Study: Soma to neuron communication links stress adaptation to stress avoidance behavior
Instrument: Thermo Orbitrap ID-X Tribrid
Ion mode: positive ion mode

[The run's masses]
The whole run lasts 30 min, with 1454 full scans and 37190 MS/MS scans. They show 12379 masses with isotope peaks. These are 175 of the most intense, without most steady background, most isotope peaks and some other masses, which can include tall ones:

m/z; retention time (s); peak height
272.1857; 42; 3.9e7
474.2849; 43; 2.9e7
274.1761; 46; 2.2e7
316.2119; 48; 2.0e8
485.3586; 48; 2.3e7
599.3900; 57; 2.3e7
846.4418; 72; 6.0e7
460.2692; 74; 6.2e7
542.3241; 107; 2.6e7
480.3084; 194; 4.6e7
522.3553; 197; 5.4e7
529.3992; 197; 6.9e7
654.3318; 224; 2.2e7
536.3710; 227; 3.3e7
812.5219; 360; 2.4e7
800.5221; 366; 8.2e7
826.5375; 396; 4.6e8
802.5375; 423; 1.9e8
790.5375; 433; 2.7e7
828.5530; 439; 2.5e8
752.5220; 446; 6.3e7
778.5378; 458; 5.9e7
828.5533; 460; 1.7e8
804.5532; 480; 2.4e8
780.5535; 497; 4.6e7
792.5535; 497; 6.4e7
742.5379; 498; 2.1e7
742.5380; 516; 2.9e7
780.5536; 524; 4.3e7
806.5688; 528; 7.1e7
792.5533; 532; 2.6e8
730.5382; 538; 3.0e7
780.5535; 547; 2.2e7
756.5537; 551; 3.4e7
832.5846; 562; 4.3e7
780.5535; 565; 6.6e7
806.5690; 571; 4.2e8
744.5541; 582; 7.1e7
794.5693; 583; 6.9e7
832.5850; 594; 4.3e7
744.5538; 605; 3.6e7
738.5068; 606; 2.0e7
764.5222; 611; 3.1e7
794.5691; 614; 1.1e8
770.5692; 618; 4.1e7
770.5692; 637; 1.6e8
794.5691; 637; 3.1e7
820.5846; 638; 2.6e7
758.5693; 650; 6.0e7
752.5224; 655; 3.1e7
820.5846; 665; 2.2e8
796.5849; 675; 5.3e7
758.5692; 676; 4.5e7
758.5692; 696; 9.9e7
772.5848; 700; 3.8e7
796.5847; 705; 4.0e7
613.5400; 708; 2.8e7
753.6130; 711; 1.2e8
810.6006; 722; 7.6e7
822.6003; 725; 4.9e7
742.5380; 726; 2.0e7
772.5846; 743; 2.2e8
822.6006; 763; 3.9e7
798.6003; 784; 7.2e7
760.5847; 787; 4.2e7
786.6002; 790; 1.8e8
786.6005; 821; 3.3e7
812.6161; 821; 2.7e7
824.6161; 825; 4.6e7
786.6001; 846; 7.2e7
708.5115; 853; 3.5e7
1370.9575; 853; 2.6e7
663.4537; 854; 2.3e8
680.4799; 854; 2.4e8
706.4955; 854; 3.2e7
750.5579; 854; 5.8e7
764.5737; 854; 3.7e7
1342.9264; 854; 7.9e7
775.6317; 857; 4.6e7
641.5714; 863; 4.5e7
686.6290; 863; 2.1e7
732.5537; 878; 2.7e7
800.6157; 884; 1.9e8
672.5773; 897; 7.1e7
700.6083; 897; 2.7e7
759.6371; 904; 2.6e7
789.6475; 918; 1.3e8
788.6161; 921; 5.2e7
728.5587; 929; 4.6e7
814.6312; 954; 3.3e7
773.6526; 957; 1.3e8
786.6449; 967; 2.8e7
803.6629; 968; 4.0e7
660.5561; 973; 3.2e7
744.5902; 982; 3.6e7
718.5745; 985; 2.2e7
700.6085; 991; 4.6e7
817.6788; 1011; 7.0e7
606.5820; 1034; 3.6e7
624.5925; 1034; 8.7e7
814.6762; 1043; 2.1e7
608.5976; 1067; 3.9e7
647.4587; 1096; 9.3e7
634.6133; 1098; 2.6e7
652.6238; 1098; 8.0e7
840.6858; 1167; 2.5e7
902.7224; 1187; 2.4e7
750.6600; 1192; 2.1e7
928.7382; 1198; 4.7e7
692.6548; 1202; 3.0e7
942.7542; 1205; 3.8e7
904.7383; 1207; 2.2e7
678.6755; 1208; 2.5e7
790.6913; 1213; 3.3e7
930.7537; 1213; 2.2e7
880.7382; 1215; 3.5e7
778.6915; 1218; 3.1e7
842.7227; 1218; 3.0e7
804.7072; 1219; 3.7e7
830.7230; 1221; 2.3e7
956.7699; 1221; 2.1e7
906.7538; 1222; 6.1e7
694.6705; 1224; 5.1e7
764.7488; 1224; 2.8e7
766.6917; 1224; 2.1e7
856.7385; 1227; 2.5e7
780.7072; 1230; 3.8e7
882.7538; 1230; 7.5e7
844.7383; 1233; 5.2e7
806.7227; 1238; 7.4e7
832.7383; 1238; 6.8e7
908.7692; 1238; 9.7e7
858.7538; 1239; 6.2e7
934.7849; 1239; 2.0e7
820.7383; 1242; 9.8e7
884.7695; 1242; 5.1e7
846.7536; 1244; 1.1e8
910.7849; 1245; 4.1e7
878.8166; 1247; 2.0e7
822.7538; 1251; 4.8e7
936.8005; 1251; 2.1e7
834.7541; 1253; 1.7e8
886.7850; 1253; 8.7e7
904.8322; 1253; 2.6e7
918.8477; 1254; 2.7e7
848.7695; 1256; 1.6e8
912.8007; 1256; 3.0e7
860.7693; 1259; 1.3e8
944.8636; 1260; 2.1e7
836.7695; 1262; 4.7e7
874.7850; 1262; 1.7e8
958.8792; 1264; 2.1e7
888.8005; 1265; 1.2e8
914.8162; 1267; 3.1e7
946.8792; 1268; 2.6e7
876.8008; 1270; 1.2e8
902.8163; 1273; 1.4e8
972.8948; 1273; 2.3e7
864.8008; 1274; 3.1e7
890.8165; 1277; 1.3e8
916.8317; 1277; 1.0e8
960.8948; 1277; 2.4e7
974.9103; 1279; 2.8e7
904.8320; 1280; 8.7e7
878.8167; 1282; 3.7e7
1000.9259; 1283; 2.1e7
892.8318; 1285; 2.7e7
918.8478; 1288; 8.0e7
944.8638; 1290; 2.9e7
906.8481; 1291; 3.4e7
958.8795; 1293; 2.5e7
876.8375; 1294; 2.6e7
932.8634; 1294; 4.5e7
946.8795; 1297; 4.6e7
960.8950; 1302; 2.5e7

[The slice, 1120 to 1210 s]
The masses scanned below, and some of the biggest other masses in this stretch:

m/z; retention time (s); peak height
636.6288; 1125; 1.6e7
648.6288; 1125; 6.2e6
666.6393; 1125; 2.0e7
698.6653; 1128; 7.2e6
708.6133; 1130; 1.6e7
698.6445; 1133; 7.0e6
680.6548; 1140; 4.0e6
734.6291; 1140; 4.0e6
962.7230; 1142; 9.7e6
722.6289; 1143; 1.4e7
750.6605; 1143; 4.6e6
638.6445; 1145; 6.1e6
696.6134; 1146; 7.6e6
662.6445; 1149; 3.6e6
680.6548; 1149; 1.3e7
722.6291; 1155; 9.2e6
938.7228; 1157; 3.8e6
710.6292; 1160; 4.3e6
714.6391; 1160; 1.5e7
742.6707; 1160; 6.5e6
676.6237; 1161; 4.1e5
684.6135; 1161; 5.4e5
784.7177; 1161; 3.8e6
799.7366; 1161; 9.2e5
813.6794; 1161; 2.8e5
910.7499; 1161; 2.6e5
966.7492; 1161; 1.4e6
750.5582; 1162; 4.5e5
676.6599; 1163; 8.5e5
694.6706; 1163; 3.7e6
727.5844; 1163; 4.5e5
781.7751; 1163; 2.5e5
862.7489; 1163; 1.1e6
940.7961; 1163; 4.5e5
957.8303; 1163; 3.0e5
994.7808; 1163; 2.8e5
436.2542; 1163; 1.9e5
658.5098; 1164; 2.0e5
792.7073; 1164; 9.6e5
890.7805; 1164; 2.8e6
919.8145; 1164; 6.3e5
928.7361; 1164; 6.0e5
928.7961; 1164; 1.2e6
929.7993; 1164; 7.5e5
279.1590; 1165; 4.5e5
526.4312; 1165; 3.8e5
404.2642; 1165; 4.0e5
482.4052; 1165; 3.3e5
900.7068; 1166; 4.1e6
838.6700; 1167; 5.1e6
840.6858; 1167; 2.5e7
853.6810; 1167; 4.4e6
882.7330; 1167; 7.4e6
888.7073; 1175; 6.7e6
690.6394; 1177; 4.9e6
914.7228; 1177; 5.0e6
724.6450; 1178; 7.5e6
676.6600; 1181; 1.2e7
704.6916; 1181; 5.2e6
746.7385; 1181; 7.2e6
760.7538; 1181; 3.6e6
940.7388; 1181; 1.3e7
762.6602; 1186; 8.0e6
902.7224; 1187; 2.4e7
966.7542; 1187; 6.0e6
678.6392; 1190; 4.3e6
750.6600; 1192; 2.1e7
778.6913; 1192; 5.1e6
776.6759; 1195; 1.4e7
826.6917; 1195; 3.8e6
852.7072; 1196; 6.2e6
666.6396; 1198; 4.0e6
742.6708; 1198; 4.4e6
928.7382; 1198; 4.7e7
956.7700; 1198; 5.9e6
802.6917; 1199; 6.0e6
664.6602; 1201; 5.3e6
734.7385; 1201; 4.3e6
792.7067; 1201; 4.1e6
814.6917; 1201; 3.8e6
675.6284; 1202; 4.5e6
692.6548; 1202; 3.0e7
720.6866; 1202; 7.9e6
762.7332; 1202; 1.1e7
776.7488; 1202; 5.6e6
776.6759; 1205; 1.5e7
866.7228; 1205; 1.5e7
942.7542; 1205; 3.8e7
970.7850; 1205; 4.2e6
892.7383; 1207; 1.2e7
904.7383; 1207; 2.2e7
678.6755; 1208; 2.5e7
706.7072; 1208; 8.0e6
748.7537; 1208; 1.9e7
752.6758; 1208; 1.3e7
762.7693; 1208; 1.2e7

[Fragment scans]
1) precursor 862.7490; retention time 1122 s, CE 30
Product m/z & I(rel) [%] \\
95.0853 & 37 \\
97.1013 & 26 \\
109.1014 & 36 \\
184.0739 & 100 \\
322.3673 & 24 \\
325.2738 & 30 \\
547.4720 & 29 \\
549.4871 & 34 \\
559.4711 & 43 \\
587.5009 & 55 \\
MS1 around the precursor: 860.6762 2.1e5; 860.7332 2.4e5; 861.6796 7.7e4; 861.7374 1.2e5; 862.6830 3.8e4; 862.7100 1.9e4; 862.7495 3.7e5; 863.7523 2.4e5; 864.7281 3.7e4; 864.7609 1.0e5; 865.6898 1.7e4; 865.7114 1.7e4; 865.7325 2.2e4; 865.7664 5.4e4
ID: Fragments with one fitting formula: 109.1014 C8H13+, 97.1013 C7H13+, 95.0853 C7H11+.

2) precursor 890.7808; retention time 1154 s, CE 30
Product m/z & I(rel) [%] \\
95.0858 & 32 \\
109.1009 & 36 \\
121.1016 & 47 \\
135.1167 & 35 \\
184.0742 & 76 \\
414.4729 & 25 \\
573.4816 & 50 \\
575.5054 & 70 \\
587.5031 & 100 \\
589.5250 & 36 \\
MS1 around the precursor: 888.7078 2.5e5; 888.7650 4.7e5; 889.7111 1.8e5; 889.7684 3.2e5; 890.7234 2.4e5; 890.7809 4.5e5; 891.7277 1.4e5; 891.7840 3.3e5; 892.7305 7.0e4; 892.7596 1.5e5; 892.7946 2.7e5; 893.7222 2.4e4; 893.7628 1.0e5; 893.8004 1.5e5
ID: Fragments with one fitting formula: 135.1167 C10H15+, 109.1009 C8H13+.

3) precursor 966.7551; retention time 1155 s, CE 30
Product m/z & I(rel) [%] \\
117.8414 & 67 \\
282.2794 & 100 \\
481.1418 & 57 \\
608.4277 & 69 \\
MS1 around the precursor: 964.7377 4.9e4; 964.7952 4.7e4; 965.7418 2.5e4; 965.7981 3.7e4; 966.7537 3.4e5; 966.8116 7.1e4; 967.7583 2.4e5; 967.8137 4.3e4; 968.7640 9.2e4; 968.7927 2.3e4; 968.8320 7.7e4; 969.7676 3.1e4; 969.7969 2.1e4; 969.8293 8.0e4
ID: Composition C63H100NO6+; not identified further. A better scan would help confirm this.

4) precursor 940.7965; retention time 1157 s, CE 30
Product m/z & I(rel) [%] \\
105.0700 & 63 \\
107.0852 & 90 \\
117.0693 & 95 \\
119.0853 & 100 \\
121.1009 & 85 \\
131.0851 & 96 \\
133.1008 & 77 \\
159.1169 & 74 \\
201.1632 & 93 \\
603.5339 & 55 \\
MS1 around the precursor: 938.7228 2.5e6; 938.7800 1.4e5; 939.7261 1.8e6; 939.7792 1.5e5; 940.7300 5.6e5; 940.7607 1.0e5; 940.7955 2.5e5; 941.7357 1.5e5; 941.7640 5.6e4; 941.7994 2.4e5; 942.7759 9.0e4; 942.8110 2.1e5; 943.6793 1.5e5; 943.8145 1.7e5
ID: Ion formula probably C59H106NO7+. The spectrum may be mixed.
Peaks: 105.0700 C8H9+ | 107.0852 C8H11+ | 117.0693 C9H9+ | 119.0853 C9H11+ | 121.1009 C9H13+ | 131.0851 C10H11+ | 133.1008 C10H13+ | 159.1169 C12H15+ | 201.1632 C15H21+ | 603.5339 C39H71O4+

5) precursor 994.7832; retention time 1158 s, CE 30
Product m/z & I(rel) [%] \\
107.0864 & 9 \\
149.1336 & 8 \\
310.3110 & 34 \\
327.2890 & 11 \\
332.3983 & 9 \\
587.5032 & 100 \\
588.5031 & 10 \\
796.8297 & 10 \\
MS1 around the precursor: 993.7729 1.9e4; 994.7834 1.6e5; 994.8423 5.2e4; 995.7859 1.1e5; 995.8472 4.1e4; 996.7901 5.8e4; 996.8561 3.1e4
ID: Ion formula probably C58H109NO9P+. Estimated probability 0.88. Class: Glycerophospholipids.
Peaks: 327.2890 C20H39O3+ | 587.5032 C38H67O4+

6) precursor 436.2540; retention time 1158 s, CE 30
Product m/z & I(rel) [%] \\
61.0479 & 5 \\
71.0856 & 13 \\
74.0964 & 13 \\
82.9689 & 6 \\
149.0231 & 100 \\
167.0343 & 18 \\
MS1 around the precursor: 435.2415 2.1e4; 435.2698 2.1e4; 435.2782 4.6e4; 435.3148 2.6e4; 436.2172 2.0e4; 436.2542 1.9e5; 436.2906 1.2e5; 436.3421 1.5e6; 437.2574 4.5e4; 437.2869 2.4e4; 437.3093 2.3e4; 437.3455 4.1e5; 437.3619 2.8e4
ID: Fragments with one fitting formula: 74.0964 C4H12N+, 71.0856 C5H11+. The spectrum may be mixed.

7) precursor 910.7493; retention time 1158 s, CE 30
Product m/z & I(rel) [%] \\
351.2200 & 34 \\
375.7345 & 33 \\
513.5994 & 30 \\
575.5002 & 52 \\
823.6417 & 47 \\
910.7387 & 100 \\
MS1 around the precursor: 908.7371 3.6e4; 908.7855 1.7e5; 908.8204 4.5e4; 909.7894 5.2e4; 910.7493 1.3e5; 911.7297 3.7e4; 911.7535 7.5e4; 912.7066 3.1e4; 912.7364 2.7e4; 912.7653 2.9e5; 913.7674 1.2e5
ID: Ion formula probably C55H101NNaO7+. Another ion of the same compound would help confirm this. Estimated probability 0.72.
Peaks: 575.5002 C35H68NaO4+ | 823.6417 C50H88NaO7+ (loss of C5H13N) | 910.7387 C55H101NNaO7+ (precursor)

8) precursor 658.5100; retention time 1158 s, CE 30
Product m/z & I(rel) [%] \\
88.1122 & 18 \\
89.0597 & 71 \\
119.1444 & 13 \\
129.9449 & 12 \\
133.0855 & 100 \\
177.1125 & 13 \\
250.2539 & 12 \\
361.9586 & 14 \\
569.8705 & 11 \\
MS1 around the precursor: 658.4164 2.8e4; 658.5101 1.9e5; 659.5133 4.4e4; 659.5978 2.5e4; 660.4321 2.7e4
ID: Ion formula probably C33H72NO11+. Estimated probability 0.63.
Ranked candidates for C33H68O11 [M+NH4]+: C13-Alcohol-10-ethoxylate, CCCCCCCCCCCCCOCCOCCOCCOCCOCCOCCOCCOCCOCCOCCO, p=0.16 | none of these, p=0.84
Peaks: 89.0597 C4H9O2+ | 133.0855 C6H13O3+ | 177.1125 C8H17O4+

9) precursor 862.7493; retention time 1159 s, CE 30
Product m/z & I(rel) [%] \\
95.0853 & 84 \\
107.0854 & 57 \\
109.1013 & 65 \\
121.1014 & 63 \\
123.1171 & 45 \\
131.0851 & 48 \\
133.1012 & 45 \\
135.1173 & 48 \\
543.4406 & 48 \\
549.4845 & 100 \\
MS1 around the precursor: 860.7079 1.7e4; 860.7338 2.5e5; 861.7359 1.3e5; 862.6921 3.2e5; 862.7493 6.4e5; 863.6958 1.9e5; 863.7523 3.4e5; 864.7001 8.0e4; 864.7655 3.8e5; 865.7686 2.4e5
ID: Composition C53H100NO7+; not identified further. Estimated probability 0.97. Class: Glycerolipids.
Peaks: 95.0853 C7H11+ | 107.0854 C8H11+ | 109.1013 C8H13+ | 121.1014 C9H13+ | 123.1171 C9H15+ | 131.0851 C10H11+ | 133.1012 C10H13+ | 135.1173 C10H15+

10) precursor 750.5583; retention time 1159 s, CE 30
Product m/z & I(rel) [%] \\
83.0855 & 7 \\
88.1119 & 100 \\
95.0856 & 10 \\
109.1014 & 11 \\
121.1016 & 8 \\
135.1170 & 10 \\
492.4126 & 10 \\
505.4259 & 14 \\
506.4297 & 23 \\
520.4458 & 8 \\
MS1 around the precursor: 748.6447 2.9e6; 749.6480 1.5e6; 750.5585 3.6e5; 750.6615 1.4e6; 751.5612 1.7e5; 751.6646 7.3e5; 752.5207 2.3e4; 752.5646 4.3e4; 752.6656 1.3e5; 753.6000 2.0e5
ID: Fragments with one fitting formula: 135.1170 C10H15+, 109.1014 C8H13+, 95.0856 C7H11+, 88.1119 C5H14N+, 83.0855 C6H11+. The spectrum may be mixed.

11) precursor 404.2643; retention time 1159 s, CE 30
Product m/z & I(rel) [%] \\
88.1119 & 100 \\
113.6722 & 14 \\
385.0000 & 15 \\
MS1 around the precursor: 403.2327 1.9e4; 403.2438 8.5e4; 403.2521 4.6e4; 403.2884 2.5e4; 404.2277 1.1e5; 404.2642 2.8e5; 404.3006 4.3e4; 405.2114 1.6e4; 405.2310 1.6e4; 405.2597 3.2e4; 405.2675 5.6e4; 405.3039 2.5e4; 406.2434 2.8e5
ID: Ion formula probably C20H38NO7+. A better scan would help confirm this. Estimated probability 0.84.
Peaks: 88.1119 C5H14N+

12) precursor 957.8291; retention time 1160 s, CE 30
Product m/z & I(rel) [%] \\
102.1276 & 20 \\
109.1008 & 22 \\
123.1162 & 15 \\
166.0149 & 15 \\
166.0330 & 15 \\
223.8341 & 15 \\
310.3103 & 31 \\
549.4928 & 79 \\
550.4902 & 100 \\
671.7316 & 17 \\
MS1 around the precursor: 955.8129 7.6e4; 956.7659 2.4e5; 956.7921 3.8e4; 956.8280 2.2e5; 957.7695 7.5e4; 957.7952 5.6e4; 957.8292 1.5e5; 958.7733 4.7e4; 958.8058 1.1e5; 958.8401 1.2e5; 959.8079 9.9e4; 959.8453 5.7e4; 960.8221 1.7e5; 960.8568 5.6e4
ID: Fragments with one fitting formula: 123.1162 C9H15+, 109.1008 C8H13+, 102.1276 C6H16N+.

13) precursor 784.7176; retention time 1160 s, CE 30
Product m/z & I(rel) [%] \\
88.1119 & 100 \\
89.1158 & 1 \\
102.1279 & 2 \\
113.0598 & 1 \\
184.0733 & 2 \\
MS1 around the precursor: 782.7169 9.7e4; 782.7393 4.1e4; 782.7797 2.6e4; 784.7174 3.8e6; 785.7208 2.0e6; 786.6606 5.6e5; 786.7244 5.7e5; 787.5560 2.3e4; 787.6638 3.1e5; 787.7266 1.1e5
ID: Ion formula probably C51H94NO4+. A better scan would help confirm this. Estimated probability 0.73.

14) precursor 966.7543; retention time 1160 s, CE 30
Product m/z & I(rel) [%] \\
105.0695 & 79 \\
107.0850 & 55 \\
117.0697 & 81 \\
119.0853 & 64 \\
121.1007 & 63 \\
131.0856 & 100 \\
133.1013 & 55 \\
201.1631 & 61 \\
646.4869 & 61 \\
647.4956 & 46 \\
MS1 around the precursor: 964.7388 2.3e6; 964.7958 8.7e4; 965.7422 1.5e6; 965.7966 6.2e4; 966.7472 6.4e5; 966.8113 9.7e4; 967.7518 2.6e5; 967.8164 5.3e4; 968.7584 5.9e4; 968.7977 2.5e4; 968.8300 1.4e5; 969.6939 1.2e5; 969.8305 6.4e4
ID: Ion formula probably C63H100NO6+.
Peaks: 105.0695 C8H9+ | 107.0850 C8H11+ | 117.0697 C9H9+ | 119.0853 C9H11+ | 121.1007 C9H13+ | 131.0856 C10H11+ | 133.1013 C10H13+ | 201.1631 C15H21+

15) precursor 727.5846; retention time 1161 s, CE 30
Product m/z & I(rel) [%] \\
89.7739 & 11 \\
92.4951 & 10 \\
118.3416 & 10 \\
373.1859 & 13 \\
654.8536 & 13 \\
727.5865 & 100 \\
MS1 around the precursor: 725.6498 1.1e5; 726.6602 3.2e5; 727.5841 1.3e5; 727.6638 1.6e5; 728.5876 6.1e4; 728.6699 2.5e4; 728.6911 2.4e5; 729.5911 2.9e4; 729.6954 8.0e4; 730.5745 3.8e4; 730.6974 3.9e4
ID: Composition C44H80NaO6+; not identified further. Another ion of the same compound would help confirm this. The spectrum may be mixed.

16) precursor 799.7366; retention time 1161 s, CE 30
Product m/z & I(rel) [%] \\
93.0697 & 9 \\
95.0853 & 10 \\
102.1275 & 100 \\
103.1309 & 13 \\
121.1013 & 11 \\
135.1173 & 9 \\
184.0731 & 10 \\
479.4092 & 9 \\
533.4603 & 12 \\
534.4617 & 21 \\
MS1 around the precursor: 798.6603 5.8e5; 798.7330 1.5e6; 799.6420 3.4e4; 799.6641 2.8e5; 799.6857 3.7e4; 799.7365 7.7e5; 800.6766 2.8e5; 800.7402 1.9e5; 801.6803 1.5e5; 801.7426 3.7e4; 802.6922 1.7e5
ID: Fragments with one fitting formula: 121.1013 C9H13+, 102.1275 C6H16N+, 95.0853 C7H11+, 93.0697 C7H9+.

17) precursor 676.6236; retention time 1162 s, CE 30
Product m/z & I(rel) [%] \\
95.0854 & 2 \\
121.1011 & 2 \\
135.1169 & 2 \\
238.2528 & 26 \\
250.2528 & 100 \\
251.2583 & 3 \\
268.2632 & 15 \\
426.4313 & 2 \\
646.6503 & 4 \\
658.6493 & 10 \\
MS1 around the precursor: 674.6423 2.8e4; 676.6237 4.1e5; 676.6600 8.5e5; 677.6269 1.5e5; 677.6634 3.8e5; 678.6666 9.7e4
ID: A weak lead: Cer 43:3;O3, C43H81NO4, [M+H]+. Estimated probability 0.51. The spectrum may be mixed.
Peaks: 238.2528 C16H32N+ | 250.2528 C17H32N+ | 268.2632 C17H34NO+

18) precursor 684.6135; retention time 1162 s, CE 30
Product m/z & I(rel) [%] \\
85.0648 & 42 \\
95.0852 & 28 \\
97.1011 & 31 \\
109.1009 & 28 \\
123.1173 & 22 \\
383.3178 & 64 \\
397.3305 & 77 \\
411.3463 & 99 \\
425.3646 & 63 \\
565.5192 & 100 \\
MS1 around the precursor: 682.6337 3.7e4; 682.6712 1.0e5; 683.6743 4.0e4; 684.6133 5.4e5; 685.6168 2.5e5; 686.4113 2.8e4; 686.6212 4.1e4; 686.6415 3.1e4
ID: Composition C41H82NO6+; not identified further. Estimated probability 0.99. Class: Glycerolipids.
Peaks: 85.0648 C5H9O+ | 95.0852 C7H11+ | 97.1011 C7H13+ | 109.1009 C8H13+ | 123.1173 C9H15+ | 397.3305 C24H45O4+ | 411.3463 C25H47O4+ | 565.5192 C36H69O4+

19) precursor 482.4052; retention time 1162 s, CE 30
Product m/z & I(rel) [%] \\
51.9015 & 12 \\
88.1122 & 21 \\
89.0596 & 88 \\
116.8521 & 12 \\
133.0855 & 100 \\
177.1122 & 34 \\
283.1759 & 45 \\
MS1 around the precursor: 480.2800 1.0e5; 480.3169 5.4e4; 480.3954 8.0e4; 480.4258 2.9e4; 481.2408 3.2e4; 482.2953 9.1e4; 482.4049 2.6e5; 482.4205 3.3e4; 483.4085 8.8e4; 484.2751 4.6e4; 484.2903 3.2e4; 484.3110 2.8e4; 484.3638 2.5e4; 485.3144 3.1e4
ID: Composition C25H56NO7+; not identified further. Estimated probability 0.98. Class: Organooxygen compounds.

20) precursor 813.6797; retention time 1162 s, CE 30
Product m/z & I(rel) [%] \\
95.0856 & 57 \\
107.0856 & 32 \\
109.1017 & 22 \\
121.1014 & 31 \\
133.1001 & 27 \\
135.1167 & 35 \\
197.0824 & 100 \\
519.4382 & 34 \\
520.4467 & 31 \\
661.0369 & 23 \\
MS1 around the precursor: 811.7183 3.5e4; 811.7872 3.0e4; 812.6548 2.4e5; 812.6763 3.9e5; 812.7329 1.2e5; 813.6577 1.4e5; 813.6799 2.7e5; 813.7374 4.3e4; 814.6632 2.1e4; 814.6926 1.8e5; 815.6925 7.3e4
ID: Composition C51H90NO6+; not identified further. Estimated probability 0.93. Class: Glycerolipids. The selected precursor is its M+1 isotope peak.

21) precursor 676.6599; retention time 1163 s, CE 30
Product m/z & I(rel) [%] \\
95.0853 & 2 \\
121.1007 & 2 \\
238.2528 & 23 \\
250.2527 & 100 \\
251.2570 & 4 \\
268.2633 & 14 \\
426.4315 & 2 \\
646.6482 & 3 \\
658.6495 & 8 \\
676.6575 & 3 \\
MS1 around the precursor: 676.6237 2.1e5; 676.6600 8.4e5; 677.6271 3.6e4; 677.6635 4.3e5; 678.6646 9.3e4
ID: Composition C44H86NO3+; not identified further. Estimated probability 1.00.
Peaks: 238.2528 C16H32N+ | 250.2527 C17H32N+ | 268.2633 C17H34NO+ | 658.6495 C44H84NO2+ (loss of H2O) | 676.6575 C44H86NO3+ (precursor)

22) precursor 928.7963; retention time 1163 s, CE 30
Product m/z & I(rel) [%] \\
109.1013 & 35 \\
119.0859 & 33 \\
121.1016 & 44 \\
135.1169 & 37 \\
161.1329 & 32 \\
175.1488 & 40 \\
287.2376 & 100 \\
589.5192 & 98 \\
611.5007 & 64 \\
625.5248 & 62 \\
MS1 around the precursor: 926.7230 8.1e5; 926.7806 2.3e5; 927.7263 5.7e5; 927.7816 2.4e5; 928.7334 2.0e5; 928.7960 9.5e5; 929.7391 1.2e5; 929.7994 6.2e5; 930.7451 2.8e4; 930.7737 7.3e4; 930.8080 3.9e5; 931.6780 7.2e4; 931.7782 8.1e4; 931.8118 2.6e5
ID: Composition C58H106NO7+; not identified further. Estimated probability 0.98.
Peaks: 109.1013 C8H13+ | 119.0859 C9H11+ | 121.1016 C9H13+ | 135.1169 C10H15+ | 161.1329 C12H17+ | 175.1488 C13H19+ | 589.5192 C38H69O4+ | 611.5007 C40H67O4+

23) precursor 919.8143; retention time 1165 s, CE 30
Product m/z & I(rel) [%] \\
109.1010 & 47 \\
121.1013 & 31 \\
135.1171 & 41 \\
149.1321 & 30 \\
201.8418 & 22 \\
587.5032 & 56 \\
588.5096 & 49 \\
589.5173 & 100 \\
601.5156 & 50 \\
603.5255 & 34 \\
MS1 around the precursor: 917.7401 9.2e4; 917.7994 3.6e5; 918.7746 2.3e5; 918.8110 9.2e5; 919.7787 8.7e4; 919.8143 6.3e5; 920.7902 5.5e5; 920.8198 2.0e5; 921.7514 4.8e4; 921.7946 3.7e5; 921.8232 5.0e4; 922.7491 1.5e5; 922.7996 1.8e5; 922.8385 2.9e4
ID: Fragments with one fitting formula: 149.1321 C11H17+, 121.1013 C9H13+, 109.1010 C8H13+.

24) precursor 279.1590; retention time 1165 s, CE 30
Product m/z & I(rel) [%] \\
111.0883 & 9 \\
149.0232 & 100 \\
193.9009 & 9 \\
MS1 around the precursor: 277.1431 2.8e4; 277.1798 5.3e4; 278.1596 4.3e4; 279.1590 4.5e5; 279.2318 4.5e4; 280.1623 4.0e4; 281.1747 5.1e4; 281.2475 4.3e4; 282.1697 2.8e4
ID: Ion formula probably C16H23O4+. Estimated probability 0.89. Class: Benzene and substituted derivatives.
Ranked candidates for C16H22O4 [M+H]+: Dibutyl phthalate, CCCCOC(=O)c1ccccc1C(=O)OCCCC, p=0.26 | Diisobutyl phthalate, CC(C)COC(=O)c1ccccc1C(=O)OCC(C)C, p=0.05 | Octyl hydrogen phthalate, CCCCCCCCOC(=O)c1ccccc1C(=O)O, p=0.04 | MEHP, CCCCC(CC)COC(=O)c1ccccc1C(=O)O, p=0.04 | none of these, p=0.61
Peaks: 149.0232 C8H5O3+

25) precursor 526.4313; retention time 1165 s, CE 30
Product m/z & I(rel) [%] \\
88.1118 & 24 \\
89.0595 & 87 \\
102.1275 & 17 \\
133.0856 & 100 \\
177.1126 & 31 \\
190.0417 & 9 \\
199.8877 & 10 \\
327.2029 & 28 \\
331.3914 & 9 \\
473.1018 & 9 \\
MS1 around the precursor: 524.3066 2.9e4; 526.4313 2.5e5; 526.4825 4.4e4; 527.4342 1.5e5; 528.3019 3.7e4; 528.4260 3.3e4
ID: Composition C27H60NO8+; not identified further. Estimated probability 0.99. Class: Organooxygen compounds.

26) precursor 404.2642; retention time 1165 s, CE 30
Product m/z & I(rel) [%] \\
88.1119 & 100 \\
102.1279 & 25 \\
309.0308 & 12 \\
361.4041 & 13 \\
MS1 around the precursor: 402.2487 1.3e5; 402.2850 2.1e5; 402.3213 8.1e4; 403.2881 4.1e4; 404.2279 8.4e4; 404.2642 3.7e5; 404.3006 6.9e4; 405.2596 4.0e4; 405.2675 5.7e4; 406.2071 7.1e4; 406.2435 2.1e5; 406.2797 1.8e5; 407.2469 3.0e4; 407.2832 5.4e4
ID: Ion formula probably C20H38NO7+. A better scan would help confirm this. Estimated probability 0.84.
Peaks: 88.1119 C5H14N+ | 102.1279 C6H16N+

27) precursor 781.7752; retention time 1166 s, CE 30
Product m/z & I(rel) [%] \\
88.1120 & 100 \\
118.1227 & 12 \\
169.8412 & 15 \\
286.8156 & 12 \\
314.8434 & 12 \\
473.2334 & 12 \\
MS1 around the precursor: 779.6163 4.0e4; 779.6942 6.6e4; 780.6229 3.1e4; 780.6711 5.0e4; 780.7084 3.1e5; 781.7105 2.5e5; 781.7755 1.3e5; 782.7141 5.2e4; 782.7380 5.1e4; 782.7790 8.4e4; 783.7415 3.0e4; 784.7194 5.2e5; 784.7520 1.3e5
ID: Fragments with one fitting formula: 118.1227 C6H16NO+, 88.1120 C5H14N+. The spectrum may be mixed.

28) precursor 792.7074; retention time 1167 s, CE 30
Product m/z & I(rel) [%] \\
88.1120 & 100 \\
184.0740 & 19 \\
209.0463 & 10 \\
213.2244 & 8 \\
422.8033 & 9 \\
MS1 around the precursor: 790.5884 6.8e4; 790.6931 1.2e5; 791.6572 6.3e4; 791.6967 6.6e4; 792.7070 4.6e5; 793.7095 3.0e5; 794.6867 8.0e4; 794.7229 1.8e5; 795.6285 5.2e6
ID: Ion formula probably C49H94NO6+. Estimated probability 0.51.
Peaks: 88.1120 C5H14N+

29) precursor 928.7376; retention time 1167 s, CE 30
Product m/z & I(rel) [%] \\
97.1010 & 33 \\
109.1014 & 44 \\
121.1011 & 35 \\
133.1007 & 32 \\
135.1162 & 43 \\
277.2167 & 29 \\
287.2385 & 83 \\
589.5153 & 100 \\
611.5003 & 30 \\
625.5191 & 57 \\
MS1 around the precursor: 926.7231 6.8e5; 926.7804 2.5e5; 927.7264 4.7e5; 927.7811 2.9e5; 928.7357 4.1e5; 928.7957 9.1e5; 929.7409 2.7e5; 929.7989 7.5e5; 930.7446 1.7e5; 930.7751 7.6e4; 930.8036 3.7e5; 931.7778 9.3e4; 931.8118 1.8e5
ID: Ion formula probably C55H103KNO7+. Another ion of the same compound would help confirm this. Estimated probability 0.78. The spectrum may be mixed.
Peaks: 97.1010 C7H13+ | 109.1014 C8H13+ | 121.1011 C9H13+ | 133.1007 C10H13+ | 135.1162 C10H15+ | 277.2167 C18H29O2+ | 611.5003 C35H72KO5+ | 625.5191 C39H72KNO2+•

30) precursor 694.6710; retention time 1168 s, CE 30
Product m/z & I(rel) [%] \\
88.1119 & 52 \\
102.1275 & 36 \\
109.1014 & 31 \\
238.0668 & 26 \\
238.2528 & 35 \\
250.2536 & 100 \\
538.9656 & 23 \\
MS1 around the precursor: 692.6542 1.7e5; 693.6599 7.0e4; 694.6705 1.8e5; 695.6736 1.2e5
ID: Ion formula probably C44H88NO4+. Estimated probability 0.86. Class: Sphingolipids.
Peaks: 88.1119 C5H14N+ | 102.1275 C6H16N+ | 109.1014 C8H13+ | 238.2528 C16H32N+

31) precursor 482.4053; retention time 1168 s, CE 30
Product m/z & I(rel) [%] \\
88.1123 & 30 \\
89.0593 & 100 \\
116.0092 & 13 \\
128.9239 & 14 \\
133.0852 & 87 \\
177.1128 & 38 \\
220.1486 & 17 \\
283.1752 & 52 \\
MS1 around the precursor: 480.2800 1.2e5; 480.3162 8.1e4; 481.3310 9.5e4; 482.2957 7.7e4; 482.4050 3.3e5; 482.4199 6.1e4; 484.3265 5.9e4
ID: Composition C25H56NO7+; not identified further. Estimated probability 0.98. Class: Organooxygen compounds.
Peaks: 283.1752 C12H27O7+

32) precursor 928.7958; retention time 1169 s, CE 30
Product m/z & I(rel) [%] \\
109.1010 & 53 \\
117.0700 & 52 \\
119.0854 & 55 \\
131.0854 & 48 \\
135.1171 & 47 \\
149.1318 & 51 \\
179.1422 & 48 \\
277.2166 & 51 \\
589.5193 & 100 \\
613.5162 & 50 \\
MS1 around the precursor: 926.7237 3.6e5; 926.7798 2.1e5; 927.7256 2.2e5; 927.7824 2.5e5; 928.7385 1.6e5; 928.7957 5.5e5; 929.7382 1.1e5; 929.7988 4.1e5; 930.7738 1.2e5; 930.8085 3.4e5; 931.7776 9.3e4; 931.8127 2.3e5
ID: Ion formula probably C58H106NO7+. A better scan would help confirm this. Estimated probability 0.70.
Peaks: 109.1010 C8H13+ | 117.0700 C9H9+ | 119.0854 C9H11+ | 131.0854 C10H11+ | 135.1171 C10H15+ | 149.1318 C11H17+ | 179.1422 C12H19O+ | 277.2166 C18H29O2+ | 589.5193 C38H69O4+ | 613.5162 C40H69O4+

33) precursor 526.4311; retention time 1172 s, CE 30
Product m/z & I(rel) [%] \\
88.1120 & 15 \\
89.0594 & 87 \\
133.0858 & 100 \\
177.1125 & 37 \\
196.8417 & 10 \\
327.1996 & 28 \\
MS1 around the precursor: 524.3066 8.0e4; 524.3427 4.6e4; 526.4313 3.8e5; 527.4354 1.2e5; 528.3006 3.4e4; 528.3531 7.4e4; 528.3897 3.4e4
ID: C27H60NO8+; most likely C27H56O8 as [M+NH4]+. No structure assigned. Estimated probability 0.97. Class: Organooxygen compounds.
Ranked candidates for C27H56O8 [M+NH4]+: CCCCCCCCCCCCCOCCOCCOCCOCCOCCOCCOCCO, p=0.19 | CCCCCCCCCCCC(C)OCCOCCOCCOCCOCCOCCOCCO (in silico), p=0.10 | none of these, p=0.71

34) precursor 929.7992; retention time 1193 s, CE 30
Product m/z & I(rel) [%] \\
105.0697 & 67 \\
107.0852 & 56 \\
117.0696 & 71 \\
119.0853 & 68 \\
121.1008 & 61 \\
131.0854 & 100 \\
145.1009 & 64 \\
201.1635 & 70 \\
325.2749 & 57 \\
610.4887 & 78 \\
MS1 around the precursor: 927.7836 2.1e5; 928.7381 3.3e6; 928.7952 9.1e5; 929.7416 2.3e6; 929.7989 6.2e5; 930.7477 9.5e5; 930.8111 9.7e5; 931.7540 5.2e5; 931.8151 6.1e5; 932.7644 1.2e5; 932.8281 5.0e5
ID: Fragments with one fitting formula: 145.1009 C11H13+, 131.0854 C10H11+, 121.1008 C9H13+, 119.0853 C9H11+, 117.0696 C9H9+, 107.0852 C8H11+, 105.0697 C8H9+. The spectrum may be mixed.

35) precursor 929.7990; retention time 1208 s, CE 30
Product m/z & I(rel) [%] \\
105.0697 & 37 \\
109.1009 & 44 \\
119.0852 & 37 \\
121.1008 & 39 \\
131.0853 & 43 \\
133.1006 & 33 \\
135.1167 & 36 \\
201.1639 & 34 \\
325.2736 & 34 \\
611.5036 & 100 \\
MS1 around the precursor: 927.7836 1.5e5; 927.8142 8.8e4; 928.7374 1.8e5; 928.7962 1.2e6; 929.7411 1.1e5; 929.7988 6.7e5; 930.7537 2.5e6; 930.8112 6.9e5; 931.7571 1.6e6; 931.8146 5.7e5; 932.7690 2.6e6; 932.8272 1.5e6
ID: Fragments with one fitting formula: 135.1167 C10H15+, 133.1006 C10H13+, 131.0853 C10H11+, 121.1008 C9H13+, 119.0852 C9H11+, 109.1009 C8H13+, 105.0697 C8H9+.

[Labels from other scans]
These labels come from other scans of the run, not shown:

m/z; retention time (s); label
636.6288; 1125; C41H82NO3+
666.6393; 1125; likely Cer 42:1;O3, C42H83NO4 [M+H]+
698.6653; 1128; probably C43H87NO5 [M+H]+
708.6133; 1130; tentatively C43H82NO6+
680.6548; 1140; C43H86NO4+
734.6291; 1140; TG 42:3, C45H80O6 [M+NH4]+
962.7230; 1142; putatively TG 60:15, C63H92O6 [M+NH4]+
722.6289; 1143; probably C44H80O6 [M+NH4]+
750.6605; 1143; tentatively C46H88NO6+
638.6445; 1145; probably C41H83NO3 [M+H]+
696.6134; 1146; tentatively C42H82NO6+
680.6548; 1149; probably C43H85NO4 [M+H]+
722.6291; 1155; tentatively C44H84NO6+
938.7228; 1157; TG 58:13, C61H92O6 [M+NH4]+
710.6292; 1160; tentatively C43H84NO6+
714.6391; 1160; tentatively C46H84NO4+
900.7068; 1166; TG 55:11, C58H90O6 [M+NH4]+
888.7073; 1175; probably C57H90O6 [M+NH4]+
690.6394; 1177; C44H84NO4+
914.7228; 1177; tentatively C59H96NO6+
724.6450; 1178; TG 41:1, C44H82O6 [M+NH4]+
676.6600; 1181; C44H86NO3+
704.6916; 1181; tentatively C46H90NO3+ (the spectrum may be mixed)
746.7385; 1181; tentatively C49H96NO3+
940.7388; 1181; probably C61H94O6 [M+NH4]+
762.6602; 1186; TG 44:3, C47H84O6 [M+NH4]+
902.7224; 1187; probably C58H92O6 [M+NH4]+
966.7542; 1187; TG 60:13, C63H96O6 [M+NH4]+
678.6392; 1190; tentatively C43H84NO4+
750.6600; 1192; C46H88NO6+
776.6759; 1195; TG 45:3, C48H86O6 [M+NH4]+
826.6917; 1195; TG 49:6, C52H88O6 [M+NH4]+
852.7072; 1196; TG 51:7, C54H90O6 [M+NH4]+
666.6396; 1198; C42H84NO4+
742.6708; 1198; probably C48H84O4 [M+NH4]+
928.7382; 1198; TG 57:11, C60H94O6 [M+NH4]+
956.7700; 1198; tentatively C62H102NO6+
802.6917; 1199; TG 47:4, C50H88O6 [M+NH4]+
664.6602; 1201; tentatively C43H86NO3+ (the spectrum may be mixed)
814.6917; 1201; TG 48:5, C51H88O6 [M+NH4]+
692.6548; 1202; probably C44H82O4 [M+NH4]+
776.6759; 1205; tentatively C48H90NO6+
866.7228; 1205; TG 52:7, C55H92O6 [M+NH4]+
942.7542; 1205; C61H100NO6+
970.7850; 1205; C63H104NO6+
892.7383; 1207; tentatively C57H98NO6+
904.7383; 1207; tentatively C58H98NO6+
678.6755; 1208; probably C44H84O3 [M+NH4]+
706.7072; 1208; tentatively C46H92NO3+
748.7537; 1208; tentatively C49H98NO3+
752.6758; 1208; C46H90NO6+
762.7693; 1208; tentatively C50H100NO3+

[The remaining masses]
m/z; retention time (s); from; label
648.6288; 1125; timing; probably [M+H-H2O]+ of the molecule that gives 666.6393 (likely Cer 42:1;O3)
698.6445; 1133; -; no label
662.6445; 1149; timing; probably [M+H-H2O]+ of the molecule that gives 680.6548 (C43H85NO4)
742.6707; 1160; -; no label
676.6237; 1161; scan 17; tentatively Cer 43:3;O3, C43H81NO4 [M+H]+ (the spectrum may be mixed)
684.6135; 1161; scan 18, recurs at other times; C41H82NO6+ (perhaps background, or a peak's tail)
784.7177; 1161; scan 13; tentatively C51H94NO4+
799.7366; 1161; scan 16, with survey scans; probably an isotope peak of 798.7332
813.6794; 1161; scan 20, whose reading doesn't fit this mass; no label
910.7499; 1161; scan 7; tentatively C55H101NNaO7+
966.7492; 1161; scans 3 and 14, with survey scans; probably an isotope peak of 964.7387, and not the ion that its scan alone suggests
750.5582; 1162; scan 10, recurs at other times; no label (perhaps background, or a peak's tail)
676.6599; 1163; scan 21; C44H86NO3+
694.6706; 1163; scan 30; tentatively C44H88NO4+
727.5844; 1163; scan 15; probably C44H80NaO6+ (the spectrum may be mixed)
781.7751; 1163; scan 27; no label
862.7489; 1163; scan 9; C53H100NO7+
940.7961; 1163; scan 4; tentatively C59H106NO7+ (the spectrum may be mixed)
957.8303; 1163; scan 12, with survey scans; probably an isotope peak of 956.8273
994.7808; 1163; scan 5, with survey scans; probably an isotope peak of 992.7701, and not the ion that its scan alone suggests
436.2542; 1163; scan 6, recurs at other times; no label (perhaps background, or a peak's tail)
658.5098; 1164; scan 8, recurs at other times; tentatively C33H72NO11+ (perhaps background, or a peak's tail)
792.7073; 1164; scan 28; tentatively C49H94NO6+
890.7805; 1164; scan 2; no label
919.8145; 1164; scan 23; no label
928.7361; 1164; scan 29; tentatively C55H103KNO7+ (the spectrum may be mixed)
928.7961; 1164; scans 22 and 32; C58H106NO7+
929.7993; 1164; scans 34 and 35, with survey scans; probably an isotope peak of 928.7961
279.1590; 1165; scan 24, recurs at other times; tentatively C16H23O4+ (perhaps background, or a peak's tail)
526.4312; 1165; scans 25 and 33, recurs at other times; probably C27H56O8 [M+NH4]+ (perhaps background, or a peak's tail)
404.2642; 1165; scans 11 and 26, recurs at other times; tentatively C20H38NO7+ (perhaps background, or a peak's tail)
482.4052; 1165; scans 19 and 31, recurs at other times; C25H56NO7+ (perhaps background, or a peak's tail)
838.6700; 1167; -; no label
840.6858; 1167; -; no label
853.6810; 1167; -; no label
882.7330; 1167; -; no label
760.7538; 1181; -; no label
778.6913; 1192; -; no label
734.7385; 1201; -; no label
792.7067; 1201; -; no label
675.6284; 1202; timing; probably [M+H]+ of the molecule that gives 692.6548 (C44H82O4)
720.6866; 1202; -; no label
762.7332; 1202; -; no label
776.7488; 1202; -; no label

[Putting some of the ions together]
- At 1125 s, 2 masses probably come from one molecule, likely Cer 42:1;O3 (C42H83NO4): 666.6393 [M+H]+ and 648.6288 [M+H-H2O]+.
- At 1149 s, 2 masses probably come from one molecule, C43H85NO4: 680.6548 [M+H]+ and 662.6445 [M+H-H2O]+.
- At 1202 s, 2 masses probably come from one molecule, C44H82O4: 692.6548 [M+NH4]+ and 675.6284 [M+H]+.